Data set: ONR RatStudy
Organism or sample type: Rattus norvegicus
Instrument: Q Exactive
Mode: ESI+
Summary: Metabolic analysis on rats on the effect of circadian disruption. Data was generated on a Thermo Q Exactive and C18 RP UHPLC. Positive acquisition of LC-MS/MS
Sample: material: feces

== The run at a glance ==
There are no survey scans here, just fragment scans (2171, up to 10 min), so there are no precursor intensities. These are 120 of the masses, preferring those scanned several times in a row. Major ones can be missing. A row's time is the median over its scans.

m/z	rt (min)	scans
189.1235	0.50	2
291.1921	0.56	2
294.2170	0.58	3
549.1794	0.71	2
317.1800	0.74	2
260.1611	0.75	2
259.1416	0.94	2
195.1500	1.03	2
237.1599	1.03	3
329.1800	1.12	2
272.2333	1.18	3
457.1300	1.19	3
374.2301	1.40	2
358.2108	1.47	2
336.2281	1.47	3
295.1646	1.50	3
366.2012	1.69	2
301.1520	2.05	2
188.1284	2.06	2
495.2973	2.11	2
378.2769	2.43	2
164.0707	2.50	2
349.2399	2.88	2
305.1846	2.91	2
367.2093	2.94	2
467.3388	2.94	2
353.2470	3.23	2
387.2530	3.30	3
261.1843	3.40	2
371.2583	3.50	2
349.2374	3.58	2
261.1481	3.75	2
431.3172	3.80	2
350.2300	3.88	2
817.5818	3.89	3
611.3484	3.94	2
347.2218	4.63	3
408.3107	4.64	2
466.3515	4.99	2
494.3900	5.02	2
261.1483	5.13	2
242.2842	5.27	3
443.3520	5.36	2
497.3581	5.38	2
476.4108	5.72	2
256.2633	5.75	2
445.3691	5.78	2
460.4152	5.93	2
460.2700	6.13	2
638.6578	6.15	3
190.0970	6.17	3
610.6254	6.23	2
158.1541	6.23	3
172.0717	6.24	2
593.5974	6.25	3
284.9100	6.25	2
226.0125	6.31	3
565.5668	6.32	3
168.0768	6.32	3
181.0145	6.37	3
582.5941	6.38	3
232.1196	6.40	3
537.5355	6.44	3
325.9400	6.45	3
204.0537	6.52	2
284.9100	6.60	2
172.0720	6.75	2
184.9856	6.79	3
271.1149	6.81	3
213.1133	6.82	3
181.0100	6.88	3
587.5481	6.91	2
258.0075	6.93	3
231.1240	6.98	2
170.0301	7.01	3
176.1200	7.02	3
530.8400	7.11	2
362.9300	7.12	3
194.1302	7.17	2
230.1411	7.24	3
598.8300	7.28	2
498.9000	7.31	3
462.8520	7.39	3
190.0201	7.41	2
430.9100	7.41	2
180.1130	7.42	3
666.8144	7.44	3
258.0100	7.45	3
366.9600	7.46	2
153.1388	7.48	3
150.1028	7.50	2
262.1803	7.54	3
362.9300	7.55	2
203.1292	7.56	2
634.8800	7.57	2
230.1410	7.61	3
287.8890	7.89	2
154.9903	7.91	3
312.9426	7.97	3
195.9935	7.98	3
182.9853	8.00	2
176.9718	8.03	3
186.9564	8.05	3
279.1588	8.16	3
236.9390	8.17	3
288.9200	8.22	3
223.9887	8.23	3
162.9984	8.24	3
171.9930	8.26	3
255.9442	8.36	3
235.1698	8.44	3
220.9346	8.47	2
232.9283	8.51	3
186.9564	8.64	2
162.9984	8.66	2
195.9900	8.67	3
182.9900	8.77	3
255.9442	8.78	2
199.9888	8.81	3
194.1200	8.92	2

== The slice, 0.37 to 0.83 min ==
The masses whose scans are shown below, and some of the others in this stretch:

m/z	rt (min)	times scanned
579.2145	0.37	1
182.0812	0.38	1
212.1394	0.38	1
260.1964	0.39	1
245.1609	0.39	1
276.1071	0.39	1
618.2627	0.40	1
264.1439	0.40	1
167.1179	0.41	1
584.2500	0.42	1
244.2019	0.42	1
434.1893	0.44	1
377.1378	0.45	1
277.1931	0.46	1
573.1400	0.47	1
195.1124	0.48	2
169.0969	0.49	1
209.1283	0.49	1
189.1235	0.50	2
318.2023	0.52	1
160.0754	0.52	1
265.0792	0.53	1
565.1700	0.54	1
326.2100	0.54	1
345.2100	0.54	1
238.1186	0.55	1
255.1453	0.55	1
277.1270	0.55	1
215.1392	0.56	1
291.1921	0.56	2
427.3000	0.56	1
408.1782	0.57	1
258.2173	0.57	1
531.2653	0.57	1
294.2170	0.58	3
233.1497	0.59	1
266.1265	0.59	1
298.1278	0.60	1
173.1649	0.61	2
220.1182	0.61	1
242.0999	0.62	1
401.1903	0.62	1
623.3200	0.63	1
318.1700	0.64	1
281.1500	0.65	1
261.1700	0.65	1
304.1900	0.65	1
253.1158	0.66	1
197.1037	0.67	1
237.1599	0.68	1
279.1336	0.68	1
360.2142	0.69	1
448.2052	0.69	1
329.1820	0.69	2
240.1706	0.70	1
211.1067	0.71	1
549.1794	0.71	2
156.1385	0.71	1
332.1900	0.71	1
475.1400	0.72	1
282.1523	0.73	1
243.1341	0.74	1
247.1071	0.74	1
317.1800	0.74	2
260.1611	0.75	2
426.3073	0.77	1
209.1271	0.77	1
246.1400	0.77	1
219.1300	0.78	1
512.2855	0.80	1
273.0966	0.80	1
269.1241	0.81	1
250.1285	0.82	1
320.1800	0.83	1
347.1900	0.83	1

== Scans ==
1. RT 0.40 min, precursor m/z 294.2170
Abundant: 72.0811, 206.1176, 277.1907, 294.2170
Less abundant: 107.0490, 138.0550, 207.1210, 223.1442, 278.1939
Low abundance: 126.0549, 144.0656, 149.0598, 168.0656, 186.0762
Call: Level 3: related to the [M+H]+ ion of a known compound, NCCCCNCCCNC(=O)C=Cc1ccccc1, with +H2O (+18.0106 Da). Ion formula C16H28N3O2+. Most simply water added: a hydrated form, or a less dehydrated ion of the same compound, position undetermined. Treat the relationship as a lead only.
Assigned peaks: 72.0811 C4H10N+ | 149.0598 C9H9O2+ | 206.1176 C12H16NO2+ (C4H12N2 lost) | 223.1442 C12H19N2O2+ (C4H9N lost) | 277.1907 C16H25N2O2+ (NH3 lost) | 294.2170 C16H28N3O2+ (precursor)

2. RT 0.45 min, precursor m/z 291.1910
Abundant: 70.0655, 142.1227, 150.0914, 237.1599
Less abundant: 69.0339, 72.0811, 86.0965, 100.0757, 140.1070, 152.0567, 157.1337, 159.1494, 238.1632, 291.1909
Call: Neutral losses: 3 H2O to 237.1599. Tentative formulas, best first: C13H27N2O5+, score 0.61. The first would be C13H26N2O5 as [M+H]+. If C13H27N2O5+: assigned product ions: 237.1599 C13H21N2O2+, 159.1494 C8H19N2O+, 157.1337 C8H17N2O+, 150.0914 C9H12NO+, 142.1227 C8H16NO+, 140.1070 C8H14NO+, 100.0757 C5H10NO+, 86.0965 C5H12N+, 72.0811 C4H10N+, 70.0655 C4H8N+, 69.0339 C4H5O+.

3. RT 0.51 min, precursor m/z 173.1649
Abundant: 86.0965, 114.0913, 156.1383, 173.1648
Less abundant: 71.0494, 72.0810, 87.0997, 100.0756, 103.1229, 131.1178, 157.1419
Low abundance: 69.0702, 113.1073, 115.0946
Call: The ion is C9H21N2O+. (p = 1.00). Class: Carboximidic acids and derivatives.
Assigned peaks: 71.0494 C4H7O+ | 72.0810 C4H10N+ | 86.0965 C5H12N+ (C4H9NO lost) | 100.0756 C5H10NO+ (C4H11N lost) | 103.1229 C5H15N2+ (C4H6O lost) | 114.0913 C6H12NO+ (C3H9N lost) | 131.1178 C6H15N2O+ (C3H6 lost) | 156.1383 C9H18NO+ (NH3 lost) | 173.1648 C9H21N2O+ (precursor)

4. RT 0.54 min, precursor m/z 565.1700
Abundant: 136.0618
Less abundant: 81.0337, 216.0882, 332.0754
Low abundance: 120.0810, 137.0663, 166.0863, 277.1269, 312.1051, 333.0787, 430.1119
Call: Likely formula C20H25N10O8P ([M+H]+, ion C20H26N10O8P+). (p = 0.98). Class: Purine nucleotides.
Candidates for C20H25N10O8P [M+H]+, with the chance of each: dApdA, Nc1ncnc2c1ncn2C1CC(O)C(COP(=O)(O)OC2CC(n3cnc4c(N)ncnc43)OC2CO)O1 (26%) | Nc1ncnc2c1ncn2C1CC(O)C(COP(=O)(O)OCC2OC(n3cnc4c(N)ncnc43)CC2O)O1 (19%) | other (55%)
Assigned peaks: 81.0337 C5H5O+ | 136.0618 C5H6N5+

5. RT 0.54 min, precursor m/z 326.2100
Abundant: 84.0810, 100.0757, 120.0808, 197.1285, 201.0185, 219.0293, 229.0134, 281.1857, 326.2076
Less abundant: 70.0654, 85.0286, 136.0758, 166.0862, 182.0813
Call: By mass alone: 120.0808 C8H10N+, 85.0286 C4H5O2+, 84.0810 C5H10N+, 70.0654 C4H8N+.

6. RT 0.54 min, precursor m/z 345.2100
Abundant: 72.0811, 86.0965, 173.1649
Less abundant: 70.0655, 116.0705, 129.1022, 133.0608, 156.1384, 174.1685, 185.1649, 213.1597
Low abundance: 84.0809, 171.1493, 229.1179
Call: By mass alone: 116.0705 C5H10NO2+, 86.0965 C5H12N+, 72.0811 C4H10N+, 70.0655 C4H8N+.

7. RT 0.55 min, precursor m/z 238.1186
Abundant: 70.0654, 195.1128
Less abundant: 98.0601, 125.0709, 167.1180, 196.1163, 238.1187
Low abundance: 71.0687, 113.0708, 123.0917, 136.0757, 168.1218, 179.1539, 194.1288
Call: The ion is C11H16N3O3+. (p = 0.91).
Assigned peaks: 70.0654 C4H8N+ | 98.0601 C5H8NO+ | 125.0709 C6H9N2O+ | 167.1180 C9H15N2O+ (C2HNO2 lost) | 195.1128 C10H15N2O2+ (HNCO lost) | 238.1187 C11H16N3O3+ (precursor)

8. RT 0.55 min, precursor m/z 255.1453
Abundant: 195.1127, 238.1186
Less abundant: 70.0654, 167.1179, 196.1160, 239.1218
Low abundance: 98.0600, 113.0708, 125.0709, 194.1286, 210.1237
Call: Likely formula C11H18N4O3 ([M+H]+, ion C11H19N4O3+). (p = 0.80).
Candidates for C11H18N4O3 [M+H]+, with the chance of each: NC(=O)NCCCC1NC(=O)C2CCCN2C1=O (in silico) (20%) | other (80%)
Assigned peaks: 70.0654 C4H8N+ | 167.1179 C9H15N2O+ (C2H4N2O2 lost) | 195.1127 C10H15N2O2+ (CH4N2O lost) | 238.1186 C11H16N3O3+ (NH3 lost)

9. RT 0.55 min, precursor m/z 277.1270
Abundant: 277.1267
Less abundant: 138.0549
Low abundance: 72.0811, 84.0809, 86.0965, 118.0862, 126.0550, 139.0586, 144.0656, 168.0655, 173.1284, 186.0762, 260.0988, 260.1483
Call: Appears at about the same time as scan 8, and together they fit one molecule, C11H18N4O3, as [M+H]+ there and [M+Na]+ here. The ion is then C11H18N4NaO3+.
Assigned peaks: 72.0811 C4H10N+ | 84.0809 C5H10N+ | 86.0965 C5H12N+ | 118.0862 C5H12NO2+ | 126.0550 C6H8NO2+ | 138.0549 C7H8NO2+ | 144.0656 C6H10NO3+ | 168.0655 C8H10NO3+ | 173.1284 C8H17N2O2+ | 186.0762 C9H11N2NaO+• | 277.1267 C11H18N4NaO3+ (precursor)

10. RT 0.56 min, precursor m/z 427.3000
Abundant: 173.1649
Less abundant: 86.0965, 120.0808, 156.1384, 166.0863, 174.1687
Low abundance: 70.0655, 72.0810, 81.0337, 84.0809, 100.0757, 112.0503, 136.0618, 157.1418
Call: By mass alone: 120.0808 C8H10N+, 86.0965 C5H12N+.

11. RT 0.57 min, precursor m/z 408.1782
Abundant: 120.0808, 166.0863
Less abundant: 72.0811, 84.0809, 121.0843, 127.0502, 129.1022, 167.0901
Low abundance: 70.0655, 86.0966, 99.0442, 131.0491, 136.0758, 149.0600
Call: Likely formula C19H25N3O7 ([M+H]+, ion C19H26N3O7+). (p = 0.76).
Assigned peaks: 70.0655 C4H8N+ | 72.0811 C4H10N+ | 84.0809 C5H10N+ | 86.0966 C5H12N+ | 120.0808 C8H10N+ | 127.0502 C5H7N2O2+ | 129.1022 C6H13N2O+ | 166.0863 C9H12NO2+

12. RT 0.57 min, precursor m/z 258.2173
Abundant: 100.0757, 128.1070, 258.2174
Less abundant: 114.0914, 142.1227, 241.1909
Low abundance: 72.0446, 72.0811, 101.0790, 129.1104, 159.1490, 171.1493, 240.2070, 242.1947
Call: Likely formula C13H27N3O2 ([M+H]+, ion C13H28N3O2+). (p = 0.86).
Candidates for C13H27N3O2 [M+H]+, with the chance of each: CCCC(=O)NCCCCNCCCNC(C)=O (in silico) (12%) | CCCC(=O)NCCCNCCCCNC(C)=O (in silico) (7%) | other (81%)
Assigned peaks: 100.0757 C5H10NO+ | 114.0914 C6H12NO+ | 128.1070 C7H14NO+ | 142.1227 C8H16NO+ | 241.1909 C13H25N2O2+ (NH3 lost) | 258.2174 C13H28N3O2+ (precursor)

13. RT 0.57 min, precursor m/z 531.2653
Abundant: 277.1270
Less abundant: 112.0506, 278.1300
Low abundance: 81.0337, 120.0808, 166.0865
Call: Comes out with scan 8, and the two masses fit one molecule, C11H18N4O3, as [M+H]+ there and [2M+Na]+ here. The ion is then C22H36N8NaO6+.
Assigned peaks: 81.0337 C5H5O+ | 112.0506 C4H6N3O+

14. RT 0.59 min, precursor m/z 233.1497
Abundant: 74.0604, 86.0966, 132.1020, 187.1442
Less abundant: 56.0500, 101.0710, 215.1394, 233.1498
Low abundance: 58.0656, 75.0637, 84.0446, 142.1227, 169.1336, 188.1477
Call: Likely formula C10H20N2O4 ([M+H]+, ion C10H21N2O4+). (p = 0.99). Class: Carboxylic acids and derivatives.
Assigned peaks: 56.0500 C3H6N+ | 74.0604 C3H8NO+ | 86.0966 C5H12N+ | 101.0710 C4H9N2O+ | 132.1020 C6H14NO2+ | 187.1442 C9H19N2O2+ (CH2O2 lost) | 215.1394 C10H19N2O3+ (H2O lost) | 233.1498 C10H21N2O4+ (precursor)

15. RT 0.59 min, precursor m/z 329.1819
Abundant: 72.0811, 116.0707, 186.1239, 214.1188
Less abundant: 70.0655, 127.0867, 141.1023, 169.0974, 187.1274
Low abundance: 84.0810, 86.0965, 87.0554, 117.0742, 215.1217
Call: Tentatively Asn-Val-Pro, CC(C)C(NC(=O)C(N)CC(N)=O)C(=O)N1CCCC1C(=O)O or a related isomer (C14H24N4O5, [M+H]+). (p = 0.61). Class: Carboxylic acids and derivatives.
Assigned peaks: 70.0655 C4H8N+ | 72.0811 C4H10N+ | 116.0707 C5H10NO2+ | 127.0867 C6H11N2O+ | 141.1023 C7H13N2O+ | 169.0974 C8H13N2O2+ | 186.1239 C8H16N3O2+ | 214.1188 C9H16N3O3+

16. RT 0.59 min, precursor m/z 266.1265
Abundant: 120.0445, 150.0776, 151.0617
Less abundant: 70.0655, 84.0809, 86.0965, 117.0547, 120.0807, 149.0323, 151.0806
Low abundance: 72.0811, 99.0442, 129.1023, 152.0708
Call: Likely formula C11H15N5O3 ([M+H]+, ion C11H16N5O3+). (p = 0.95). Class: Purine nucleosides.
Assigned peaks: 70.0655 C4H8N+ | 72.0811 C4H10N+ | 84.0809 C5H10N+ | 86.0965 C5H12N+ | 99.0442 C5H7O2+ | 117.0547 C5H9O3+ | 120.0445 C7H6NO+ | 120.0807 C8H10N+ | 129.1023 C6H13N2O+ | 150.0776 C6H8N5+ | 151.0617 C6H7N4O+ | 152.0708 C8H10NO2+

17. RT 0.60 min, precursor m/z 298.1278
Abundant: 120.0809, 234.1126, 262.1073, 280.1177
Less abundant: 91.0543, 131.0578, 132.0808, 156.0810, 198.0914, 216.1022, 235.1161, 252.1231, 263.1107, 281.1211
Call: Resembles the [M+H]+ spectrum of a known compound (O=CC(NC(Cc1ccccc1)C(=O)O)C(O)C(O)C(O)CO, m/z 328.1391); the precursor differs by -CH2O. Formula C14H19NO6, [M+H]+. The link is tentative.
Assigned peaks: 91.0543 C7H7+ | 120.0809 C8H10N+ | 132.0808 C9H10N+ | 156.0810 C11H10N+ | 198.0914 C13H12NO+ | 216.1022 C13H14NO2+ | 234.1126 C13H16NO3+ (CH2O2 + H2O lost) | 252.1231 C13H18NO4+ (CH2O2 lost) | 262.1073 C14H16NO4+ (2 H2O lost) | 280.1177 C14H18NO5+ (H2O lost)

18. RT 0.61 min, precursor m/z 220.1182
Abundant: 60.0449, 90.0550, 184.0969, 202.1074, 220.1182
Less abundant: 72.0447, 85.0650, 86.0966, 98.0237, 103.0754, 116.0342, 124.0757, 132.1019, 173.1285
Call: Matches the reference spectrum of pantothenic acid. Formula C9H17NO5, ion [M+H]+, structure C(O)(C(=O)NCCC(=O)O)C(C)(C)CO. (Organic oxygen compounds > Organooxygen compounds).
Assigned peaks: 72.0447 C3H6NO+ | 85.0650 C5H9O+ | 86.0966 C5H12N+ | 90.0550 C3H8NO2+ | 98.0237 C4H4NO2+ | 103.0754 C5H11O2+ (piece *C(O)C(C)(C)CO) | 116.0342 C4H6NO3+ (piece *C(=O)NCCC(=O)O) | 124.0757 C7H10NO+ | 184.0969 C9H14NO3+ (2 H2O lost) | 202.1074 C9H16NO4+ (H2O lost) | 220.1182 C9H18NO5+ (precursor)

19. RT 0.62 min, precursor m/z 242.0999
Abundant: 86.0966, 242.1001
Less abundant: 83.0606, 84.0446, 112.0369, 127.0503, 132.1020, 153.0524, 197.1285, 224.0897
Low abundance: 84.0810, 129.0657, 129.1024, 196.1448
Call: Comes out with scan 18, and together they fit one molecule, C9H17NO5, as [M+H]+ there and [M+Na]+ here. Likely pantothenic acid, CC(C)(CO)C(O)C(=O)NCCC(=O)O (C9H17NO5, [M+Na]+). (p = 0.74).
Candidates for C9H17NO5 [M+Na]+, with the chance of each: pantothenic acid, CC(C)(CO)C(O)C(=O)NCCC(=O)O (74%) | other (26%)
Assigned peaks: 84.0446 C4H6NO+ | 84.0810 C5H10N+ | 86.0966 C5H12N+ | 112.0369 C3H7NNaO2+ | 132.1020 C6H14NO2+ | 153.0524 C6H10NaO3+ (C3H7NO2 lost) | 224.0897 C9H15NNaO4+ (H2O lost) | 242.1001 C9H17NNaO5+ (precursor)

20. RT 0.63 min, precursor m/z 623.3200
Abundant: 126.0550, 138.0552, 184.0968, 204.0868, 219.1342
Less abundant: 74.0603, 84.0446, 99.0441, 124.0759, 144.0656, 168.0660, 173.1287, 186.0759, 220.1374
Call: By mass alone: 168.0660 C8H10NO3+, 144.0656 C6H10NO3+, 84.0446 C4H6NO+, 74.0603 C3H8NO+.

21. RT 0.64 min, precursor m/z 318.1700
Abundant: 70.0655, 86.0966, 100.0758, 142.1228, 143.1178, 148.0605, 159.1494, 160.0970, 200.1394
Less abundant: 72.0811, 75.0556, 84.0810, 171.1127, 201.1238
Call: Best ion formula, uncertain: C18H24NO4+. (p = 0.78).
Assigned peaks: 70.0655 C4H8N+ | 72.0811 C4H10N+ | 84.0810 C5H10N+ | 86.0966 C5H12N+ | 100.0758 C5H10NO+ | 142.1228 C8H16NO+ | 148.0605 C5H10NO4+ | 160.0970 C7H14NO3+

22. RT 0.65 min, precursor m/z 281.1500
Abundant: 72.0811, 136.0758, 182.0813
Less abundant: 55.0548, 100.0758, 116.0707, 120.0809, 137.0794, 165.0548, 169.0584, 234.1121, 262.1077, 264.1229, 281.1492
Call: [M+H]+ of C14H20N2O4. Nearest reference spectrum Val-Tyr, CC(C)C(N)C(=O)NC(Cc1ccc(O)cc1)C(=O)O; the fit is partial, so an isomer is as likely. Belongs to Organic acids and derivatives / Carboxylic acids and derivatives.
Assigned peaks: 55.0548 C4H7+ | 72.0811 C4H10N+ | 136.0758 C8H10NO+ | 165.0548 C9H9O3+ | 182.0813 C9H12NO3+ (C5H9NO lost) | 281.1492 C14H21N2O4+ (precursor)

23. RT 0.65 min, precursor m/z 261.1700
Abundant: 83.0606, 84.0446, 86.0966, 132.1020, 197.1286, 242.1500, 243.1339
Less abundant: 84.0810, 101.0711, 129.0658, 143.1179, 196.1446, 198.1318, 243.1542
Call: By mass alone: 101.0711 C4H9N2O+, 86.0966 C5H12N+, 84.0810 C5H10N+, 84.0446 C4H6NO+, 83.0606 C4H7N2+.

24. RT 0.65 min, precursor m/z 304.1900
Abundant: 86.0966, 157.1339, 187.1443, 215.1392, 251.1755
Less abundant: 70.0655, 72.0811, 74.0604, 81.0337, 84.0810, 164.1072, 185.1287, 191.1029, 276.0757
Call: By mass alone: 157.1339 C8H17N2O+, 86.0966 C5H12N+, 84.0810 C5H10N+, 74.0604 C3H8NO+, 72.0811 C4H10N+, 70.0655 C4H8N+.

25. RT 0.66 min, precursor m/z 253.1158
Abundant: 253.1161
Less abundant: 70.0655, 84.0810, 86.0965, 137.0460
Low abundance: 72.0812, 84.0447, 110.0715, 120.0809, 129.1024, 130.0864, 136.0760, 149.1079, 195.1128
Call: The ion is C10H18N2NaO4+. (p = 0.90). Class: Carboxylic acids and derivatives. This ion alone may not settle the call.
Assigned peaks: 70.0655 C4H8N+ | 72.0812 C4H10N+ | 84.0447 C4H6NO+ | 84.0810 C5H10N+ | 86.0965 C5H12N+ | 120.0809 C8H10N+ | 129.1024 C6H13N2O+ | 130.0864 C6H12NO2+ | 136.0760 C8H10NO+ | 149.1079 C9H13N2+ | 195.1128 C10H15N2O2+ | 253.1161 C10H18N2NaO4+ (precursor)

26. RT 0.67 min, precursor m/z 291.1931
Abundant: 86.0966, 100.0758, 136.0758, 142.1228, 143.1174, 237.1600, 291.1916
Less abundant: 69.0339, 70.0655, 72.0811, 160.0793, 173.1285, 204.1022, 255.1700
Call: Best ion formula, uncertain: C13H27N2O5+. Possibly formed in the source. (p = 0.54).
Assigned peaks: 69.0339 C4H5O+ | 70.0655 C4H8N+ | 72.0811 C4H10N+ | 86.0966 C5H12N+ | 100.0758 C5H10NO+ | 136.0758 C8H10NO+ | 142.1228 C8H16NO+ | 143.1174 C7H15N2O+ | 173.1285 C8H17N2O2+ | 237.1600 C13H21N2O2+ (3 H2O lost) | 255.1700 C13H23N2O3+ (2 H2O lost) | 291.1916 C13H27N2O5+ (precursor)

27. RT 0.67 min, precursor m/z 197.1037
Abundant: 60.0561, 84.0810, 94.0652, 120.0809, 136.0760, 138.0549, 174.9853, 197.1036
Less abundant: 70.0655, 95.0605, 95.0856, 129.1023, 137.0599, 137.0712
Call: Likely formula C8H12N4O2 ([M+H]+, ion C8H13N4O2+). (p = 0.87).
Assigned peaks: 70.0655 C4H8N+ | 84.0810 C5H10N+ | 94.0652 C6H8N+ | 95.0605 C5H7N2+ | 129.1023 C6H13N2O+ (C2N2O lost) | 137.0712 C7H9N2O+ (CH4N2O lost) | 138.0549 C7H8NO2+ (CH5N3 lost) | 197.1036 C8H13N4O2+ (precursor)

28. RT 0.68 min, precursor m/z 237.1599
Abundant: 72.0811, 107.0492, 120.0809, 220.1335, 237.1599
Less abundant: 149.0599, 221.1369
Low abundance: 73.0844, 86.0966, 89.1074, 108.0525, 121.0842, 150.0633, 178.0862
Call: The ion is C13H21N2O2+. (p = 1.00).
Assigned peaks: 72.0811 C4H10N+ | 107.0492 C7H7O+ | 120.0809 C8H10N+ | 149.0599 C9H9O2+ (C4H12N2 lost) | 220.1335 C13H18NO2+ (NH3 lost) | 237.1599 C13H21N2O2+ (precursor)

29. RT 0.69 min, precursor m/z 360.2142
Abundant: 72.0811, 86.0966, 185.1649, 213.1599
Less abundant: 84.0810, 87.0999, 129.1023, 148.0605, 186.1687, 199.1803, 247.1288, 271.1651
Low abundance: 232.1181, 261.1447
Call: Tentatively Leu-Val-Glu, CC(C)CC(N)C(=O)NC(C(=O)NC(CCC(=O)O)C(=O)O)C(C)C or a related isomer (C16H29N3O6, [M+H]+). (p = 0.50). Class: Polypeptides.
Candidates for C16H29N3O6 [M+H]+, with the chance of each: Leu-Val-Glu, CC(C)CC(N)C(=O)NC(C(=O)NC(CCC(=O)O)C(=O)O)C(C)C (8%) | Val-Leu-Glu, CC(C)CC(NC(=O)C(N)C(C)C)C(=O)NC(CCC(=O)O)C(=O)O (6%) | other (86%)
Assigned peaks: 72.0811 C4H10N+ | 84.0810 C5H10N+ | 86.0966 C5H12N+ | 129.1023 C6H13N2O+ | 148.0605 C5H10NO4+ | 185.1649 C10H21N2O+ | 199.1803 C11H23N2O+ | 213.1599 C11H21N2O2+ | 247.1288 C10H19N2O5+ | 271.1651 C13H23N2O4+ (C3H7NO2 lost)

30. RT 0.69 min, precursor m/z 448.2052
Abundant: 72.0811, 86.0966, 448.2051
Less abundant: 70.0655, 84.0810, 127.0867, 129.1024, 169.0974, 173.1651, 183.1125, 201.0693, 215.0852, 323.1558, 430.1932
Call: Neutral losses: H2O to 430.1932. By mass alone: 86.0966 C5H12N+, 84.0810 C5H10N+, 72.0811 C4H10N+, 70.0655 C4H8N+. Tentative formulas, best first: C26H30N3O2S+, score 0.48; C23H28F2N3O4+, score 0.16.

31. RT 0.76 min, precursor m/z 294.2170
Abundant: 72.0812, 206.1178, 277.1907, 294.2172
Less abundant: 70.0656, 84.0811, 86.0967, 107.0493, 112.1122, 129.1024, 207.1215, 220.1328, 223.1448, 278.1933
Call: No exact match. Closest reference: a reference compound, NCCCCNCCCNC(=O)C=Cc1ccccc1 ([M+H]+ 276.2070), shifted by +18.0106 (+H2O). Ion formula C16H28N3O2+. Treat the relationship as a lead only.
Assigned peaks: 72.0812 C4H10N+ | 112.1122 C7H14N+ | 206.1178 C12H16NO2+ (C4H12N2 lost) | 223.1448 C12H19N2O2+ (C4H9N lost) | 277.1907 C16H25N2O2+ (NH3 lost) | 294.2172 C16H28N3O2+ (precursor)

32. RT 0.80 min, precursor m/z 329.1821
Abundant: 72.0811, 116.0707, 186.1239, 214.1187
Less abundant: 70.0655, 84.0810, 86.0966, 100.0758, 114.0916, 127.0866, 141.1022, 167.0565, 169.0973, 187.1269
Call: Tentatively Asn-Val-Pro, CC(C)C(NC(=O)C(N)CC(N)=O)C(=O)N1CCCC1C(=O)O or a related isomer (C14H24N4O5, [M+H]+). (p = 0.59). Class: Carboxylic acids and derivatives.
Assigned peaks: 70.0655 C4H8N+ | 72.0811 C4H10N+ | 84.0810 C5H10N+ | 86.0966 C5H12N+ | 100.0758 C5H10NO+ | 114.0916 C6H12NO+ | 116.0707 C5H10NO2+ | 127.0866 C6H11N2O+ | 141.1022 C7H13N2O+ | 167.0565 C6H7N4O2+ | 169.0973 C8H13N2O2+ | 186.1239 C8H16N3O2+ | 214.1187 C9H16N3O3+

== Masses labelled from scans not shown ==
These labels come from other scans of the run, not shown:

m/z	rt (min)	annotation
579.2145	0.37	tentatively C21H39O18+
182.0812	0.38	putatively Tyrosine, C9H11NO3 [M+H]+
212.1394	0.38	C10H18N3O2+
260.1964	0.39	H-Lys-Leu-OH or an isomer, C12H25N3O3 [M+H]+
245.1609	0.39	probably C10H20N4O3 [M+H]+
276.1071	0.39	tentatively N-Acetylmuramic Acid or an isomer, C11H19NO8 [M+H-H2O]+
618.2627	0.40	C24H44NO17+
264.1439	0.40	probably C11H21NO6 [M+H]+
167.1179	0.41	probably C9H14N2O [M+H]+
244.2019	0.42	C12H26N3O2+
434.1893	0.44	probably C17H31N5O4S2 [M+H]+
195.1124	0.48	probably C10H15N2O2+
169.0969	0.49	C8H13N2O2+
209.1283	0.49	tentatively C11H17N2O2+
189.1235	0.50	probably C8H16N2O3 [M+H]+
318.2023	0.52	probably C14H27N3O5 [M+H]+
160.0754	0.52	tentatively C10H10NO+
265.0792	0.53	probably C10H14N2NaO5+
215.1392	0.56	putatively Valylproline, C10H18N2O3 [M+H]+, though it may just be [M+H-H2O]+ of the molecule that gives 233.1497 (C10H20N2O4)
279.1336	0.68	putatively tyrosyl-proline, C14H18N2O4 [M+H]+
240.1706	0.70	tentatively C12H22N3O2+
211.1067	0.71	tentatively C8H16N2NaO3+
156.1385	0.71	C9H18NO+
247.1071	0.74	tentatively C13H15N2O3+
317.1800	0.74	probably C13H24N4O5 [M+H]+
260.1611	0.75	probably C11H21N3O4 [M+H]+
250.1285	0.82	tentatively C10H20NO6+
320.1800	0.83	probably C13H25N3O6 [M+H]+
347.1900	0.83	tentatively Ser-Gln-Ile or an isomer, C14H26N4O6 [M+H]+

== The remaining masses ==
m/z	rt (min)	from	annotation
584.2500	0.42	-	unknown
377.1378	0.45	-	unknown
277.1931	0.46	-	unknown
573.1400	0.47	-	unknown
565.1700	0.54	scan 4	probably C20H25N10O8P [M+H]+
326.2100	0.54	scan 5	unknown
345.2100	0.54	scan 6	unknown
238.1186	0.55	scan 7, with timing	probably [M+H-NH3]+ of the molecule that gives 255.1453 (C11H18N4O3)
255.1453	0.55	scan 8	probably C11H18N4O3 [M+H]+
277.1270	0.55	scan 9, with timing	probably [M+Na]+ of the molecule that gives 255.1453 (C11H18N4O3)
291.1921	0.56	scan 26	tentatively C13H27N2O5+
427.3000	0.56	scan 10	unknown
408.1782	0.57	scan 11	probably C19H25N3O7 [M+H]+
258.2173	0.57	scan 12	probably C13H27N3O2 [M+H]+
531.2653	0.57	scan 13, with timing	probably [2M+Na]+ of the molecule that gives 255.1453 (C11H18N4O3)
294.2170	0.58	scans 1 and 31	C16H28N3O2+
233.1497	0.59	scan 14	probably C10H20N2O4 [M+H]+
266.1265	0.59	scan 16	probably C11H15N5O3 [M+H]+
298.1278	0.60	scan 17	probably C14H19NO6 [M+H]+
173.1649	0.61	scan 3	C9H21N2O+
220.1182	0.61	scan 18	putatively pantothenic acid, C9H17NO5 [M+H]+
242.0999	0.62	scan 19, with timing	probably [M+Na]+ of the molecule that gives 220.1182 (putatively pantothenic acid)
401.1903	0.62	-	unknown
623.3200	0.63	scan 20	unknown
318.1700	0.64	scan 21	tentatively C18H24NO4+
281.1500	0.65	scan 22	tentatively Val-Tyr or an isomer, C14H20N2O4 [M+H]+
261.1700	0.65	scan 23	unknown
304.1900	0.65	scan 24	unknown
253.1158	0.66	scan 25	probably C10H18N2NaO4+
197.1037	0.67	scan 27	probably C8H12N4O2 [M+H]+
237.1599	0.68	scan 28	C13H21N2O2+
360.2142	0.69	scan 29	tentatively Leu-Val-Glu or an isomer, C16H29N3O6 [M+H]+
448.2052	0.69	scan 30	unknown
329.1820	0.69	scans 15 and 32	tentatively Asn-Val-Pro or an isomer, C14H24N4O5 [M+H]+
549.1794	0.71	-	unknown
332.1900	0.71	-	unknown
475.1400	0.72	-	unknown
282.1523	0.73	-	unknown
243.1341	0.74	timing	probably [M+H-NH3]+ of the molecule that gives 260.1611 (C11H21N3O4)
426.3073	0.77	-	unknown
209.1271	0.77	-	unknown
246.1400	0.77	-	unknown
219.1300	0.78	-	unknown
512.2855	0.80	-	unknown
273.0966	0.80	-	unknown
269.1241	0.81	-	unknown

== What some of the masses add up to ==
- At 0.55 min, 4 masses probably come from one molecule, C11H18N4O3: 255.1453 [M+H]+, 277.1270 [M+Na]+, 531.2653 [2M+Na]+ and 238.1186 [M+H-NH3]+.
- At 0.61 min, 2 masses probably come from one molecule, putatively pantothenic acid (C9H17NO5): 220.1182 [M+H]+ and 242.0999 [M+Na]+.
- At 0.75 min, 2 masses probably come from one molecule, C11H21N3O4: 260.1611 [M+H]+ and 243.1341 [M+H-NH3]+.